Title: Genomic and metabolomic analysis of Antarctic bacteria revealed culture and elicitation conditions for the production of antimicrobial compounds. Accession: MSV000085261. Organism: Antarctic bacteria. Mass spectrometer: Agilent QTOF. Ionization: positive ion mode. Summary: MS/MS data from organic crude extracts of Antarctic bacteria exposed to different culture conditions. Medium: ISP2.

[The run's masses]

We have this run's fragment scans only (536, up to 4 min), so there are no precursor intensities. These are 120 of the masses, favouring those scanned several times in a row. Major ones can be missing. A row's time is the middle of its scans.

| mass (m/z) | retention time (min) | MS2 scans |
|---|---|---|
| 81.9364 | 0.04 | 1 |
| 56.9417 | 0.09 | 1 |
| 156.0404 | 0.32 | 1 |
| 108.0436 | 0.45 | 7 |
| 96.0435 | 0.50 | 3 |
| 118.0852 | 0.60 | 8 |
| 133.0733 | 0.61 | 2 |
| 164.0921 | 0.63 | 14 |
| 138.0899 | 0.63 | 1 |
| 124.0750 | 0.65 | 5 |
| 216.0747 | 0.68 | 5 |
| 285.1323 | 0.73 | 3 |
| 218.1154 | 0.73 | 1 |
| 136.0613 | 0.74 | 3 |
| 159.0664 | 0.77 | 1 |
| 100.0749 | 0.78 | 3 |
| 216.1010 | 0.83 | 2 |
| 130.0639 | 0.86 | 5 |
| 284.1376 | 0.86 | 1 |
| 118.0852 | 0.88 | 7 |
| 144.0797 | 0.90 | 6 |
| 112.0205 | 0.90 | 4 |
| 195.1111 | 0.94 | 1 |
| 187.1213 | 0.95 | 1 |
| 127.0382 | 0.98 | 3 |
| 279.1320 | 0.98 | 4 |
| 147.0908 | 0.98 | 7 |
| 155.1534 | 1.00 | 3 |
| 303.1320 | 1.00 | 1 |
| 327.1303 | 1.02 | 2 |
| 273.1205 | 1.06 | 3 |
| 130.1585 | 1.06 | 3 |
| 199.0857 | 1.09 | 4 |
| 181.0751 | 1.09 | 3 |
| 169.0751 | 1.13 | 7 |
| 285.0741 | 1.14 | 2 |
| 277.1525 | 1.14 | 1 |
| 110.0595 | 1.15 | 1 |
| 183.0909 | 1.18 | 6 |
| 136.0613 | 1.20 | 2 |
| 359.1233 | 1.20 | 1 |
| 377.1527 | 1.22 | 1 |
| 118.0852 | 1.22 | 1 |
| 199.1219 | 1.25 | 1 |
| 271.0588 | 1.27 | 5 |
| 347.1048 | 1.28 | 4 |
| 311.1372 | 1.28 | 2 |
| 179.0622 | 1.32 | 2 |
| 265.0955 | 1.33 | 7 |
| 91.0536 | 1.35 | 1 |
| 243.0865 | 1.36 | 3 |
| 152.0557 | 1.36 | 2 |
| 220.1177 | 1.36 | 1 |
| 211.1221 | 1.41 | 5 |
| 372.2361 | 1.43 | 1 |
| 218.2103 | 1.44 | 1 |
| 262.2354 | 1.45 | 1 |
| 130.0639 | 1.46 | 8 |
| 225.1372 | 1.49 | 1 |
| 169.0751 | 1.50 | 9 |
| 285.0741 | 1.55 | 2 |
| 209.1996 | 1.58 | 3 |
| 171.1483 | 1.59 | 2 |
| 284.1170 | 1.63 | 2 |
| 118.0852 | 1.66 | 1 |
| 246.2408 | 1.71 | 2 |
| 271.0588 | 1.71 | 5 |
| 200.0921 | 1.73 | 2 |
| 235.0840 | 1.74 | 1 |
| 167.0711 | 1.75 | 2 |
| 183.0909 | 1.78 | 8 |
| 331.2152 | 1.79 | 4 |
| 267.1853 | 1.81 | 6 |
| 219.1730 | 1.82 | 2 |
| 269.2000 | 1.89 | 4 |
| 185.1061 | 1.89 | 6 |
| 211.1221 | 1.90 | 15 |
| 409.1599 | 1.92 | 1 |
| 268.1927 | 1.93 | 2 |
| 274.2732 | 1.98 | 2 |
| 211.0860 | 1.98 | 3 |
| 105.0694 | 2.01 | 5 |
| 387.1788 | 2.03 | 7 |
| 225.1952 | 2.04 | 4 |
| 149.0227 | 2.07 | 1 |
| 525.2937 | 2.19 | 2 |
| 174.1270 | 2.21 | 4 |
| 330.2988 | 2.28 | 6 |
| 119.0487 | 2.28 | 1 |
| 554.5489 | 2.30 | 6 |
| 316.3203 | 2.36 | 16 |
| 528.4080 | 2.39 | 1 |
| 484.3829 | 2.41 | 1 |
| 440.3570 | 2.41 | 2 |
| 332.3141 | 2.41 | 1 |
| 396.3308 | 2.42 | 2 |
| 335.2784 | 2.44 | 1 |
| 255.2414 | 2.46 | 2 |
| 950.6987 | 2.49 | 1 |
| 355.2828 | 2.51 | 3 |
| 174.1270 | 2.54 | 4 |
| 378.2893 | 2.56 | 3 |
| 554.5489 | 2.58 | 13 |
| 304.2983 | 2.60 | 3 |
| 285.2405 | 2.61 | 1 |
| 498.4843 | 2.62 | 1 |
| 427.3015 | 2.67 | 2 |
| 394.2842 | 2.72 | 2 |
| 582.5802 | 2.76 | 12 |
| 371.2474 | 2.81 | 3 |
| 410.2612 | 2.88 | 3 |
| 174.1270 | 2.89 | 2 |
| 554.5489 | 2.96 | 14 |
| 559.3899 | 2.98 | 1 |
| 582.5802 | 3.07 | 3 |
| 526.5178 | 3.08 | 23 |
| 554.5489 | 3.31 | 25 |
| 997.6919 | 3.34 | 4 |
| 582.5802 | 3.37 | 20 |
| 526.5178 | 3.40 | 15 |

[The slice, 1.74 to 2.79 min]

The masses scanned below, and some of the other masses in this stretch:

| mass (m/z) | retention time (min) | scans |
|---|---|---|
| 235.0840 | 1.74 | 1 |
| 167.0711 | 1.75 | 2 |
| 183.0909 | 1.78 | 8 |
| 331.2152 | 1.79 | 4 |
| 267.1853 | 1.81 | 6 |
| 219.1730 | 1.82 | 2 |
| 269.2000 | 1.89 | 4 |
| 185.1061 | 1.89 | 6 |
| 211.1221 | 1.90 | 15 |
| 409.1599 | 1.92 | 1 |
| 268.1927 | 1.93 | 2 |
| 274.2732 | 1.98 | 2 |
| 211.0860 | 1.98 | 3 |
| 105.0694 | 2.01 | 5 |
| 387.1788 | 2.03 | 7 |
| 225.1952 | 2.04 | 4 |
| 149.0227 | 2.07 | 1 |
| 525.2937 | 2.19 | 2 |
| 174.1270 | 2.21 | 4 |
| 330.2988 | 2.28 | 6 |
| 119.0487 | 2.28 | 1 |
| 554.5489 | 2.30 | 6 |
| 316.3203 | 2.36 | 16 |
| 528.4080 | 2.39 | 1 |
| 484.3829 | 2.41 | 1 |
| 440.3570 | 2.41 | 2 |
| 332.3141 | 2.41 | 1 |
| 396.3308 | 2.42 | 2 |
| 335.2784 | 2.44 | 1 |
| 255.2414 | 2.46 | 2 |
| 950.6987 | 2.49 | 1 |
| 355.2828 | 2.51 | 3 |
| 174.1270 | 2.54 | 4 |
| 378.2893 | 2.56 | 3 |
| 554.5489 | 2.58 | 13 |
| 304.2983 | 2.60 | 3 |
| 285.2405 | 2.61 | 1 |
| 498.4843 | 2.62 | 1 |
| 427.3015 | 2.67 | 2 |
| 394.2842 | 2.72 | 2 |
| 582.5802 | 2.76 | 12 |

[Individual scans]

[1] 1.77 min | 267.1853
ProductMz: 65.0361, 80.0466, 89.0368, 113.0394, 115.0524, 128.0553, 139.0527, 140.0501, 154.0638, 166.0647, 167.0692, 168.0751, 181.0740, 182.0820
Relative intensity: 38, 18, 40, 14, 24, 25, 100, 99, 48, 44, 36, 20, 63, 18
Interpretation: Likely calcium adduct ion: CaC14H29NO+.

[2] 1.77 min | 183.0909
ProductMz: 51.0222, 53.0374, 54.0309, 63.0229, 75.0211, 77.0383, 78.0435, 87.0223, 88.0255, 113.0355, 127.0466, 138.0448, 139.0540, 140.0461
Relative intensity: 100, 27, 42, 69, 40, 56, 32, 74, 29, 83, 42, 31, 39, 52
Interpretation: The ion is C12H11N2+. A better scan would help confirm this. Much of the strong signal is not assigned to this ion.

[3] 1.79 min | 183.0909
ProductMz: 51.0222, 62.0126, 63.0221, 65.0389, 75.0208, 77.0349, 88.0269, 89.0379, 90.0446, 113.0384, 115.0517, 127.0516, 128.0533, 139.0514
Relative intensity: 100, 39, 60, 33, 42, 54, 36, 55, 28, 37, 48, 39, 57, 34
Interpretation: The ion is C12H11N2+. A better scan would help confirm this. Much of the strong signal is not assigned to this ion.

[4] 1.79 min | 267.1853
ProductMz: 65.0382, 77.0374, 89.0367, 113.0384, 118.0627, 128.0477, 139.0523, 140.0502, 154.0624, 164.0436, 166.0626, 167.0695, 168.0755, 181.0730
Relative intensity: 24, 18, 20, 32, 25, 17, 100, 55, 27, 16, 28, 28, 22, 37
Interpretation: Likely calcium adduct ion: CaC14H29NO+.

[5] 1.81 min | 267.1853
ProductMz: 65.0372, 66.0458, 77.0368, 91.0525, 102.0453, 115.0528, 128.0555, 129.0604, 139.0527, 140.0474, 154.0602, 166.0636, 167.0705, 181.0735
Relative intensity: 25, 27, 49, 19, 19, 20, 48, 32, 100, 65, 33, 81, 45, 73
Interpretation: Likely calcium adduct ion: CaC14H29NO+.

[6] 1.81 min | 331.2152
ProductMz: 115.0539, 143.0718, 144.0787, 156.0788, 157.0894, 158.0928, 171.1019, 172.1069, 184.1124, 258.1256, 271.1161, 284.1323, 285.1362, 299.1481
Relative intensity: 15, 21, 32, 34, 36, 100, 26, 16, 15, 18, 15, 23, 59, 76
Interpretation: Tentative composition C23H27N2+. Much of the strong signal is not assigned to this ion.

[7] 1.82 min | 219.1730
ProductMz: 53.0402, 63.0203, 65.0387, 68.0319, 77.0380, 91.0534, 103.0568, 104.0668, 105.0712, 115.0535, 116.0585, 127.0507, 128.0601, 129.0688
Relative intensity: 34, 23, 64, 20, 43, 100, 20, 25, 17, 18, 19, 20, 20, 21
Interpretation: Ion C15H23O+, likely [M+H]+ of C15H22O; structure open. A better scan would help confirm this.
Annotated peaks:
  115.0535: C9H7+
  105.0712: C8H9+ (C7H14O lost)
  91.0534: C7H7+ (C8H16O lost)
  77.0380: C6H5+ (C9H18O lost)
  65.0387: C5H5+ (C10H18O lost)

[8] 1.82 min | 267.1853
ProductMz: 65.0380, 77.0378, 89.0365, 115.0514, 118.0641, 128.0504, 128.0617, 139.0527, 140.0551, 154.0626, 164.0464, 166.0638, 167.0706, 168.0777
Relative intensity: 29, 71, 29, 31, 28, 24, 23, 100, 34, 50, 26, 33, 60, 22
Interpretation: The ion is C18H23N2+. A better scan would help confirm this. Much of the strong signal is not assigned to this ion.

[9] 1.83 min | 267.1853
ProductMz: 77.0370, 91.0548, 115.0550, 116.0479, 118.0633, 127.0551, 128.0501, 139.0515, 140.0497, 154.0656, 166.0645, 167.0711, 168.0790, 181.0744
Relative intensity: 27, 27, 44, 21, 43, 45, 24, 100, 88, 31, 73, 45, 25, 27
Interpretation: Likely calcium adduct ion: CaC14H29NO+.

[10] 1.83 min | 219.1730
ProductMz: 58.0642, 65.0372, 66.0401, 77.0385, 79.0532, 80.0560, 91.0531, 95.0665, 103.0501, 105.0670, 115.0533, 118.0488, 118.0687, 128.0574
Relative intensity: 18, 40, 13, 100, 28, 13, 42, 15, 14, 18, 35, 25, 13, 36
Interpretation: The ion is C15H23O+. A better scan would help confirm this.
Annotated peaks:
  115.0533: C9H7+
  91.0531: C7H7+ (C8H16O lost)
  79.0532: C6H7+ (C9H16O lost)
  77.0385: C6H5+ (C9H18O lost)
  65.0372: C5H5+ (C10H18O lost)

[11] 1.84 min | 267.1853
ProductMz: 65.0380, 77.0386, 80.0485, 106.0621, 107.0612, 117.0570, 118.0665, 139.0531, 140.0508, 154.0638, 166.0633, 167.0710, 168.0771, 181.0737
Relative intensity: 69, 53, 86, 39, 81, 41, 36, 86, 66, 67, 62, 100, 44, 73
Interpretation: The ion is C18H23N2+. A better scan would help confirm this.
Annotated peaks:
  181.0737: C12H9N2+ (C6H14 lost)
  166.0633: C12H8N+ (C6H15N lost)
  154.0638: C11H8N+ (C7H15N lost)
  139.0531: C11H7+ (C7H16N2 lost)
  107.0612: C6H7N2+ (C12H16 lost)
  80.0485: C5H6N+ (C13H17N lost)
  77.0386: C6H5+ (C12H18N2 lost)
  65.0380: C5H5+

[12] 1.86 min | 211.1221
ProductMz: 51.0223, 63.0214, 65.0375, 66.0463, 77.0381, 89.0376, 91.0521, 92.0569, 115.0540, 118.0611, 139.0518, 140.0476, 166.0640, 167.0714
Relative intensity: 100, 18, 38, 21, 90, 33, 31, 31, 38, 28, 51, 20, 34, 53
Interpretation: Ion C14H15N2+, likely [M+H]+ of C14H14N2; structure open.
Candidates for C14H14N2 [M+H]+, with the chance of each:
  N,N-diphenylaziridin-1-amine, c1ccc(N(c2ccccc2)N2CC2)cc1 (0.07)
  2-ethenyl-1,1-diphenylhydrazine, C=CNN(c1ccccc1)c1ccccc1 (0.05)
  none of these (0.88)
Annotated peaks:
  166.0640: C12H8N+ (C2H7N lost)
  140.0476: C10H6N+ (C4H9N lost)
  115.0540: C9H7+ (C5H8N2 lost)
  89.0376: C7H5+ (C7H10N2 lost)
  77.0381: C6H5+ (C8H10N2 lost)
  65.0375: C5H5+ (C9H10N2 lost)
  63.0214: C5H3+ (C9H12N2 lost)
  51.0223: C4H3+ (C10H12N2 lost)

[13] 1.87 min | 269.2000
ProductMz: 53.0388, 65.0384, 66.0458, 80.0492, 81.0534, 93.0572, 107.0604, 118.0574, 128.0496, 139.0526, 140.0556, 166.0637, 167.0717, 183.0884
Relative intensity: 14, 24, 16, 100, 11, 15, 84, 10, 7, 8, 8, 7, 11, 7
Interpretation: Likely 6PPD, CC(C)CC(C)Nc1ccc(Nc2ccccc2)cc1 (C18H24N2, [M+H]+). Likely class: Organonitrogen compounds.
Candidates for C18H24N2 [M+H]+, with the chance of each:
  6PPD, CC(C)CC(C)Nc1ccc(Nc2ccccc2)cc1 (0.88)
  4-N-hexan-2-yl-1-N-phenylbenzene-1,4-diamine, CCCCC(C)Nc1ccc(Nc2ccccc2)cc1 (0.04)
  none of these (0.08)
Annotated peaks:
  139.0526: C11H7+ (C7H18N2 lost)
  128.0496: C9H6N+ (C9H19N lost)
  107.0604: C6H7N2+ (C12H18 lost)
  80.0492: C5H6N+ (C13H19N lost)
  65.0384: C5H5+
  53.0388: C4H5+

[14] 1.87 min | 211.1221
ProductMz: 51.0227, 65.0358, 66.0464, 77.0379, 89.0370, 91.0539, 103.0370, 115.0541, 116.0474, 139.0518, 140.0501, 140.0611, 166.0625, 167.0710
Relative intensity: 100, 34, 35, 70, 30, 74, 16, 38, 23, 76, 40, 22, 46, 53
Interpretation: Ion C14H15N2+, likely [M+H]+ of C14H14N2; structure open.
Candidates for C14H14N2 [M+H]+, with the chance of each:
  N,N-diphenylaziridin-1-amine, c1ccc(N(c2ccccc2)N2CC2)cc1 (0.07)
  2-ethenyl-1,1-diphenylhydrazine, C=CNN(c1ccccc1)c1ccccc1 (0.05)
  none of these (0.88)
Annotated peaks:
  140.0501: C10H6N+ (C4H9N lost)
  115.0541: C9H7+ (C5H8N2 lost)
  91.0539: C7H7+ (C7H8N2 lost)
  89.0370: C7H5+ (C7H10N2 lost)
  77.0379: C6H5+ (C8H10N2 lost)
  51.0227: C4H3+ (C10H12N2 lost)

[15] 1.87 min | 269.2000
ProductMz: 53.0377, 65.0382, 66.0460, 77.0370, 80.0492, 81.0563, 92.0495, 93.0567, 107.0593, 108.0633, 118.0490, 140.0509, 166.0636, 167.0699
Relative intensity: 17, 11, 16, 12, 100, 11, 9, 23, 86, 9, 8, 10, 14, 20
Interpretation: Likely 6PPD, CC(C)CC(C)Nc1ccc(Nc2ccccc2)cc1 (C18H24N2, [M+H]+). Likely class: Organonitrogen compounds.
Candidates for C18H24N2 [M+H]+, with the chance of each:
  6PPD, CC(C)CC(C)Nc1ccc(Nc2ccccc2)cc1 (0.88)
  4-N-hexan-2-yl-1-N-phenylbenzene-1,4-diamine, CCCCC(C)Nc1ccc(Nc2ccccc2)cc1 (0.04)
  none of these (0.08)
Annotated peaks:
  107.0593: C6H7N2+ (C12H18 lost)
  92.0495: C6H6N+ (C12H19N lost)
  80.0492: C5H6N+ (C13H19N lost)
  77.0370: C6H5+ phenyl
  65.0382: C5H5+
  53.0377: C4H5+

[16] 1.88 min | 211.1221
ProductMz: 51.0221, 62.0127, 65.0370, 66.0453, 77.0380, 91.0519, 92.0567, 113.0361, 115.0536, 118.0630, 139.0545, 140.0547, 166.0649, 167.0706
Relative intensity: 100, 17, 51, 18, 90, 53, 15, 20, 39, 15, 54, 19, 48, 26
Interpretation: Ion C14H15N2+, likely [M+H]+ of C14H14N2; structure open. A better scan would help confirm this.
Annotated peaks:
  166.0649: C12H8N+ (C2H7N lost)
  139.0545: C11H7+ (C3H8N2 lost)
  115.0536: C9H7+ (C5H8N2 lost)
  77.0380: C6H5+ (C8H10N2 lost)
  65.0370: C5H5+ (C9H10N2 lost)
  51.0221: C4H3+ (C10H12N2 lost)

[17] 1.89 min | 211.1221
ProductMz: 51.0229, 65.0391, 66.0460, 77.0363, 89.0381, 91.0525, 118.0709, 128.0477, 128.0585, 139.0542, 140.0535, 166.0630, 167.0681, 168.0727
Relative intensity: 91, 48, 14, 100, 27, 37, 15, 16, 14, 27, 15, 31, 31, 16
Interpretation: Ion C14H15N2+, likely [M+H]+ of C14H14N2; structure open.
Candidates for C14H14N2 [M+H]+, with the chance of each:
  N,N-diphenylaziridin-1-amine, c1ccc(N(c2ccccc2)N2CC2)cc1 (0.07)
  2-ethenyl-1,1-diphenylhydrazine, C=CNN(c1ccccc1)c1ccccc1 (0.05)
  none of these (0.88)
Annotated peaks:
  166.0630: C12H8N+ (C2H7N lost)
  139.0542: C11H7+ (C3H8N2 lost)
  128.0477: C9H6N+ (C5H9N lost)
  91.0525: C7H7+ (C7H8N2 lost)
  89.0381: C7H5+ (C7H10N2 lost)
  65.0391: C5H5+ (C9H10N2 lost)
  51.0229: C4H3+ (C10H12N2 lost)

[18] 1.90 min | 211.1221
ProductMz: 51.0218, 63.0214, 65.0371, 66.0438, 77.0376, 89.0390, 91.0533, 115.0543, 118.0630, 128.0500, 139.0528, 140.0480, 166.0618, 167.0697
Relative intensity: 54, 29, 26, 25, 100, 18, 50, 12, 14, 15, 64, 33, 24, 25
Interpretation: Ion C14H15N2+, likely [M+H]+ of C14H14N2; structure open.
Candidates for C14H14N2 [M+H]+, with the chance of each:
  N,N-diphenylaziridin-1-amine, c1ccc(N(c2ccccc2)N2CC2)cc1 (0.07)
  2-ethenyl-1,1-diphenylhydrazine, C=CNN(c1ccccc1)c1ccccc1 (0.05)
  none of these (0.88)
Annotated peaks:
  140.0480: C10H6N+ (C4H9N lost)
  139.0528: C11H7+ (C3H8N2 lost)
  128.0500: C9H6N+ (C5H9N lost)
  115.0543: C9H7+ (C5H8N2 lost)
  91.0533: C7H7+ (C7H8N2 lost)
  89.0390: C7H5+ (C7H10N2 lost)
  77.0376: C6H5+ (C8H10N2 lost)
  65.0371: C5H5+ (C9H10N2 lost)
  63.0214: C5H3+ (C9H12N2 lost)
  51.0218: C4H3+ (C10H12N2 lost)

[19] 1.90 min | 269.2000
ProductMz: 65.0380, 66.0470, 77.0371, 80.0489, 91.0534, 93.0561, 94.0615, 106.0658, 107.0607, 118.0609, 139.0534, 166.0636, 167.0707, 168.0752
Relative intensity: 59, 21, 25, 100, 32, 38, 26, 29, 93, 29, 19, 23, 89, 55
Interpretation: Likely 6PPD, CC(C)CC(C)Nc1ccc(Nc2ccccc2)cc1 (C18H24N2, [M+H]+). Likely class: Organonitrogen compounds.
Candidates for C18H24N2 [M+H]+, with the chance of each:
  6PPD, CC(C)CC(C)Nc1ccc(Nc2ccccc2)cc1 (0.84)
  4-N-hexan-2-yl-1-N-phenylbenzene-1,4-diamine, CCCCC(C)Nc1ccc(Nc2ccccc2)cc1 (0.04)
  none of these (0.12)
Annotated peaks:
  139.0534: C11H7+ (C7H18N2 lost)
  107.0607: C6H7N2+ (C12H18 lost)
  106.0658: C7H8N+ (C11H17N lost)
  91.0534: C7H7+ (C11H18N2 lost)
  80.0489: C5H6N+ (C13H19N lost)
  77.0371: C6H5+ phenyl
  65.0380: C5H5+

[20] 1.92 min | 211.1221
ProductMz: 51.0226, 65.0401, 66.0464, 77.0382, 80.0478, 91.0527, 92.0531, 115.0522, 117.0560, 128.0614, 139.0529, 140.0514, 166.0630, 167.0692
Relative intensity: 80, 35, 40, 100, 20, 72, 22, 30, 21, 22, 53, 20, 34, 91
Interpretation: Ion C14H15N2+, likely [M+H]+ of C14H14N2; structure open.
Candidates for C14H14N2 [M+H]+, with the chance of each:
  N,N-diphenylaziridin-1-amine, c1ccc(N(c2ccccc2)N2CC2)cc1 (0.07)
  2-ethenyl-1,1-diphenylhydrazine, C=CNN(c1ccccc1)c1ccccc1 (0.05)
  none of these (0.88)
Annotated peaks:
  166.0630: C12H8N+ (C2H7N lost)
  139.0529: C11H7+ (C3H8N2 lost)
  91.0527: C7H7+ (C7H8N2 lost)
  80.0478: C5H6N+ (C9H9N lost)
  77.0382: C6H5+ (C8H10N2 lost)
  51.0226: C4H3+ (C10H12N2 lost)

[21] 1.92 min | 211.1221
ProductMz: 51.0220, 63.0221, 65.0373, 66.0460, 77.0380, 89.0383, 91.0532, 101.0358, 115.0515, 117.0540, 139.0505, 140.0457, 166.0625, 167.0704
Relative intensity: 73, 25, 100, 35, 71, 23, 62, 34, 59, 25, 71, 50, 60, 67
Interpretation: The ion is C14H15N2+. A better scan would help confirm this. Much of the strong signal is not assigned to this ion.

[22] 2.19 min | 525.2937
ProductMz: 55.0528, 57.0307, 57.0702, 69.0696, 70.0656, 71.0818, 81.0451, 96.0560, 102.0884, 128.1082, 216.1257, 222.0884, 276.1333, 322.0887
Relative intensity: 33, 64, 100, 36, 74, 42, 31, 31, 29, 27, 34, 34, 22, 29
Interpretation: Fragments with one fitting formula: 128.1082 C7H14NO+, 81.0451 C4H5N2+, 70.0656 C4H8N+, 69.0696 C5H9+, 57.0702 C4H9+, 55.0528 C4H7+. Formula: undetermined. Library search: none.

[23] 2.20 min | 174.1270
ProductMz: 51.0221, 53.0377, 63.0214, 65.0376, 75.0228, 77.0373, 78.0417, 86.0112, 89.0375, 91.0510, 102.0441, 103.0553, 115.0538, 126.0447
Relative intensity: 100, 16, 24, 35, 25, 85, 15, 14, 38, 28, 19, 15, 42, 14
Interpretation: Tentatively 2,2,4-Trimethyl-1,2-dihydroquinoline, CC1=CC(C)(C)Nc2ccccc21 (C12H15N, [M+H]+).
Candidates for C12H15N [M+H]+, with the chance of each:
  2,2,4-Trimethyl-1,2-dihydroquinoline, CC1=CC(C)(C)Nc2ccccc21 (0.54)
  none of these (0.46)
Annotated peaks:
  115.0538: C9H7+ (C3H9N lost)
  103.0553: C8H7+ (C4H9N lost)
  89.0375: C7H5+ (C5H11N lost)
  77.0373: C6H5+ (C6H11N lost)
  65.0376: C5H5+ (C7H11N lost)
  63.0214: C5H3+ (C7H13N lost)
  53.0377: C4H5+ (C8H11N lost)
  51.0221: C4H3+ (C8H13N lost)

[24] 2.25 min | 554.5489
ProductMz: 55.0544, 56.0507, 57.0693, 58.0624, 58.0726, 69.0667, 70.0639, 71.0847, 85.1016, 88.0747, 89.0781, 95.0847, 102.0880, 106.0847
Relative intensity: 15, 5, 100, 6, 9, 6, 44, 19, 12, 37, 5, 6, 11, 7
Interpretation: Tentative composition C35H72NO3+.
Annotated peaks:
  95.0847: C7H11+
  85.1016: C6H13+
  71.0847: C5H11+
  57.0693: C4H9+
  55.0544: C4H7+

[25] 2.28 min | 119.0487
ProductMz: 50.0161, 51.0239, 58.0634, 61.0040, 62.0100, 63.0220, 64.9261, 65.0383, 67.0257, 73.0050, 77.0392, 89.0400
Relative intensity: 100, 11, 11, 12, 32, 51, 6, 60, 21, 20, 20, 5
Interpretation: Ion C8H7O+, likely [M+H]+ of C8H6O; structure open.
Annotated peaks:
  77.0392: C6H5+ (C2H2O lost)
  65.0383: C5H5+ (C3H2O lost)
  63.0220: C5H3+ (C3H4O lost)
  51.0239: C4H3+ (C4H4O lost)

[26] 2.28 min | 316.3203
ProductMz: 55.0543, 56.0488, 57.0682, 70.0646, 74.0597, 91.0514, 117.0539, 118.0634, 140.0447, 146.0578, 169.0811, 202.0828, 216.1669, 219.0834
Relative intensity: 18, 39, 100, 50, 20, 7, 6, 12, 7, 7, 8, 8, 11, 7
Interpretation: Ion C19H42NO2+, likely [M+H]+ of C19H41NO2; structure open.
Candidates for C19H41NO2 [M+H]+, with the chance of each:
  2-[2-hydroxyethyl(pentadecyl)amino]ethanol, CCCCCCCCCCCCCCCN(CCO)CCO (0.33)
  none of these (0.67)
Annotated peaks:
  74.0597: C3H8NO+
  70.0646: C4H8N+
  57.0682: C4H9+
  56.0488: C3H6N+
  55.0543: C4H7+

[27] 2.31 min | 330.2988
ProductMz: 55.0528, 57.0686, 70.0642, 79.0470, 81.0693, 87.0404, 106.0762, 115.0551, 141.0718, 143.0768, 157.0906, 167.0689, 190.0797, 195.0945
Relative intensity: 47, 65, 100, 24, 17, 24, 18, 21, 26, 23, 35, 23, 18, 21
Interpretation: Tentative composition C19H40NO3+.

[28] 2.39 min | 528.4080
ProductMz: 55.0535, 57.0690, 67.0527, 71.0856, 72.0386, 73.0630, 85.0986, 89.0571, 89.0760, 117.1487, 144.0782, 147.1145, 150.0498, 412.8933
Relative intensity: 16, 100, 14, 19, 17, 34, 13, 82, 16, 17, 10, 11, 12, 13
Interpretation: [M+NH4]+ of C26H54O9; a weak lead is CCCCCCCCCCOCCOCCOCCOCCOCCOCCOCCOCCO or something close to it. A better scan would help confirm this.
Annotated peaks:
  73.0630: C4H9O+
  71.0856: C5H11+
  67.0527: C5H7+
  57.0690: C4H9+
  55.0535: C4H7+

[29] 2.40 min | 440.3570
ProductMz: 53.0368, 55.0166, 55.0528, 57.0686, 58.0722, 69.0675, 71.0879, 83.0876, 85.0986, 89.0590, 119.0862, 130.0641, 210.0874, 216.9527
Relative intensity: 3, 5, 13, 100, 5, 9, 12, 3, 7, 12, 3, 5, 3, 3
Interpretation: Ion C22H50NO7+, likely [M+NH4]+ of C22H46O7; structure open. Likely class: Organooxygen compounds.
Candidates for C22H46O7 [M+NH4]+, with the chance of each:
  CCCCCCCCCCOCCOCCOCCOCCOCCOCCO (0.50)
  none of these (0.50)
Annotated peaks:
  89.0590: C4H9O2+
  57.0686: C4H9+
  55.0528: C4H7+
  55.0166: C3H3O+

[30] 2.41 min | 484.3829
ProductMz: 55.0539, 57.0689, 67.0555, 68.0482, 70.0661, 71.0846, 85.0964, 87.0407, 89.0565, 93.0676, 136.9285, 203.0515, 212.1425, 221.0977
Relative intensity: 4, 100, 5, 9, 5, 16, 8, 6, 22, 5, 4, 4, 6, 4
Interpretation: Ion C24H54NO8+, likely [M+NH4]+ of C24H50O8; structure open. Likely class: Organooxygen compounds.
Candidates for C24H50O8 [M+NH4]+, with the chance of each:
  CCCCCCCCCCOCCOCCOCCOCCOCCOCCOCCO (0.50)
  CC(C)CCCCCCCOCCOCCOCCOCCOCCOCCOCCO (0.05)
  CCCCCCCCOCCOCCOCCOCCOCCOCCOCCOCC (0.04)
  none of these (0.41)
Annotated peaks:
  212.1425: C15H18N+
  71.0846: C5H11+
  67.0555: C5H7+
  57.0689: C4H9+

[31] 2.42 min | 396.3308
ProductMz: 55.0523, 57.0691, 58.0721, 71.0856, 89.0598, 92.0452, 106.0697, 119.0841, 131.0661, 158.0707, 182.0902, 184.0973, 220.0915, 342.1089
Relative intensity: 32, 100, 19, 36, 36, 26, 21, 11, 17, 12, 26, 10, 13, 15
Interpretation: Ion C20H46NO6+, likely [M+NH4]+ of C20H42O6; structure open. Likely class: Organooxygen compounds. A better scan would help confirm this.
Annotated peaks:
  119.0841: C9H11+
  89.0598: C4H9O2+
  71.0856: C5H11+
  57.0691: C4H9+

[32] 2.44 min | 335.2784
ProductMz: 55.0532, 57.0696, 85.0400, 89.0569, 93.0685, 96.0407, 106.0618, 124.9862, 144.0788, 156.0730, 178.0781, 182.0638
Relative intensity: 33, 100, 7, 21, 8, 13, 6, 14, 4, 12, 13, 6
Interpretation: Ion C18H39O5+, likely [M+H]+ of C18H38O5; structure open. Likely class: Organooxygen compounds.
Candidates for C18H38O5 [M+H]+, with the chance of each:
  2-[2-[2-(2-decoxyethoxy)ethoxy]ethoxy]ethanol, CCCCCCCCCCOCCOCCOCCOCCO (0.18)
  1-[2-[2-[2-(2-butoxyethoxy)ethoxy]ethoxy]ethoxy]hexane, CCCCCCOCCOCCOCCOCCOCCCC (0.05)
  2-[2-[2-[2-(4-methylnonoxy)ethoxy]ethoxy]ethoxy]ethanol, CCCCCC(C)CCCOCCOCCOCCOCCO (0.03)
  none of these (0.74)
Annotated peaks:
  93.0685: C7H9+
  57.0696: C4H9+
  55.0532: C4H7+

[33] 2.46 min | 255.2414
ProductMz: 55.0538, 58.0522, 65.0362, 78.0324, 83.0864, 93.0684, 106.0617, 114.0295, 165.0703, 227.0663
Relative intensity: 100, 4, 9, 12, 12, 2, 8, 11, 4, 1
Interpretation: Tentative formulas, best first: C15H31N2O+, score 0.58. Top candidate: [M+H]+ of C15H30N2O. Under C15H31N2O+: peaks explained: 83.0864 C6H11+, 78.0324 C5H4N+, 55.0538 C4H7+. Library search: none.

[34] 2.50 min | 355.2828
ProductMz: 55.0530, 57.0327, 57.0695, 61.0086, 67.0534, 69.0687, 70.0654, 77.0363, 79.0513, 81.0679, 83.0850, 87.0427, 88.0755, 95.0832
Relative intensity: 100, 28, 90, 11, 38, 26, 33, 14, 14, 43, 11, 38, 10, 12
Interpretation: Fragments with one fitting formula: 88.0755 C4H10NO+, 87.0427 C4H7O2+, 83.0850 C6H11+, 70.0654 C4H8N+, 69.0687 C5H9+, 57.0695 C4H9+, 57.0327 C3H5O+, 55.0530 C4H7+. Formula: undetermined. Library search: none.

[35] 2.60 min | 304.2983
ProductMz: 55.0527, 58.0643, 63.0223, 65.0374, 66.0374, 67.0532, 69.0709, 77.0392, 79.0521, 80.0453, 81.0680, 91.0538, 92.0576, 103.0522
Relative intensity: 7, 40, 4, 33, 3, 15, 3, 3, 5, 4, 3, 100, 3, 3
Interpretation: [M]+ of C21H38N; probably Benzododecinium, CCCCCCCCCCCC[N+](C)(C)Cc1ccccc1 or a near isomer. Likely class: Benzene and substituted derivatives.
Annotated peaks:
  91.0538: C7H7+
  67.0532: C5H7+
  65.0374: C5H5+
  63.0223: C5H3+
  58.0643: C3H8N+
  55.0527: C4H7+

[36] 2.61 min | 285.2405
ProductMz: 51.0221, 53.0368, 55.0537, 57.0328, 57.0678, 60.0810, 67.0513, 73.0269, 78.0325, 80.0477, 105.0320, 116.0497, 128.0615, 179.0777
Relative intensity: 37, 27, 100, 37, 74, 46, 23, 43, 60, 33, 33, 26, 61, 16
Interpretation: The ion is C17H33O3+. A better scan would help confirm this.

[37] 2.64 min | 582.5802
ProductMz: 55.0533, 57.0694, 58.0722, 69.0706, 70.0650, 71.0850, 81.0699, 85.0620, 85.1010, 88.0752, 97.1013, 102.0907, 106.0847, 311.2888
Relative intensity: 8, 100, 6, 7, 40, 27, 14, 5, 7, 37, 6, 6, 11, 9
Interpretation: Tentative formulas, best first: C37H76NO3+, score 0.79. Top candidate: [M+H]+ of C37H75NO3. Under C37H76NO3+: fragments: 106.0847 C4H12NO2+, 102.0907 C5H12NO+, 97.1013 C7H13+, 88.0752 C4H10NO+, 85.1010 C6H13+, 81.0699 C6H9+, 71.0850 C5H11+, 70.0650 C4H8N+, 69.0706 C5H9+, 57.0694 C4H9+, 55.0533 C4H7+. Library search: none.

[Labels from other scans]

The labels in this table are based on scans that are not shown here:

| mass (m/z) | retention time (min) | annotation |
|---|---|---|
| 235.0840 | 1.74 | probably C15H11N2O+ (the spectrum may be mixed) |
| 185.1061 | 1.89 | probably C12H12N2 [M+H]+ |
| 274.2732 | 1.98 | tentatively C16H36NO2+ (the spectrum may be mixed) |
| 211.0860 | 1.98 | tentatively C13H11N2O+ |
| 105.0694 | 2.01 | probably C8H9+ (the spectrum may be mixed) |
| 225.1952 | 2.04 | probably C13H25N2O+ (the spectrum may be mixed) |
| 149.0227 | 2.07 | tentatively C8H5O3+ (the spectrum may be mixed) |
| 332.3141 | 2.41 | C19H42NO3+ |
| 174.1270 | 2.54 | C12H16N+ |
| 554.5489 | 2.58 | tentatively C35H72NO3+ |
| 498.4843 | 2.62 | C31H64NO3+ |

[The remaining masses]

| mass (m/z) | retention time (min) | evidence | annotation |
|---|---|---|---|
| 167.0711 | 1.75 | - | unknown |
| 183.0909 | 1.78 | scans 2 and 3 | probably C12H11N2+ (the spectrum may be mixed) |
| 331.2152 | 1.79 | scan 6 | tentatively C23H27N2+ (the spectrum may be mixed) |
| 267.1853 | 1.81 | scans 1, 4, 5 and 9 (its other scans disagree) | probably a calcium adduct ion |
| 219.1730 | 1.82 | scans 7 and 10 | probably C15H22O [M+H]+ |
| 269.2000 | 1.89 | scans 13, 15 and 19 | likely 6PPD, C18H24N2 [M+H]+, usually a lab contaminant |
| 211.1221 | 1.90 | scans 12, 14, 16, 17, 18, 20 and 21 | probably C14H14N2 [M+H]+ |
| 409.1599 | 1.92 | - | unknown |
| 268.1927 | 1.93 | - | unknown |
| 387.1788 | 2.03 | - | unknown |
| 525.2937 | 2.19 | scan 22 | unknown |
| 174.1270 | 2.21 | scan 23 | tentatively 2,2,4-Trimethyl-1,2-dihydroquinoline, C12H15N [M+H]+, usually a lab contaminant |
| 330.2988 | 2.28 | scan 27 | tentatively C19H40NO3+ |
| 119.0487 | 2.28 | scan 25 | probably C8H6O [M+H]+ |
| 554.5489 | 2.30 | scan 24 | tentatively C35H72NO3+ |
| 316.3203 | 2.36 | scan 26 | probably C19H41NO2 [M+H]+ |
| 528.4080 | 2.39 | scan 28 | tentatively CCCCCCCCCCOCCOCCOCCOCCOCCOCCOCCOCCO or an isomer, C26H54O9 [M+NH4]+, usually a lab contaminant |
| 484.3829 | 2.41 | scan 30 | probably C24H50O8 [M+NH4]+ |
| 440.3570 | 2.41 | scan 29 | probably C22H46O7 [M+NH4]+ |
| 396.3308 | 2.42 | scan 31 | probably C20H42O6 [M+NH4]+ |
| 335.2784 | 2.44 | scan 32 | probably C18H38O5 [M+H]+ |
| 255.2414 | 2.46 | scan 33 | unknown |
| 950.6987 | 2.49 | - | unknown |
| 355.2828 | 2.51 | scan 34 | unknown |
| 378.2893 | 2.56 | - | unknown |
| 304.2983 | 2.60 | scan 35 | likely Benzododecinium or an isomer, C21H38N [M]+, usually a lab contaminant |
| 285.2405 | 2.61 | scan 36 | probably C17H33O3+ |
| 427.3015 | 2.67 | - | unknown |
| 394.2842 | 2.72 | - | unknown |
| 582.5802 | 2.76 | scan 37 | unknown |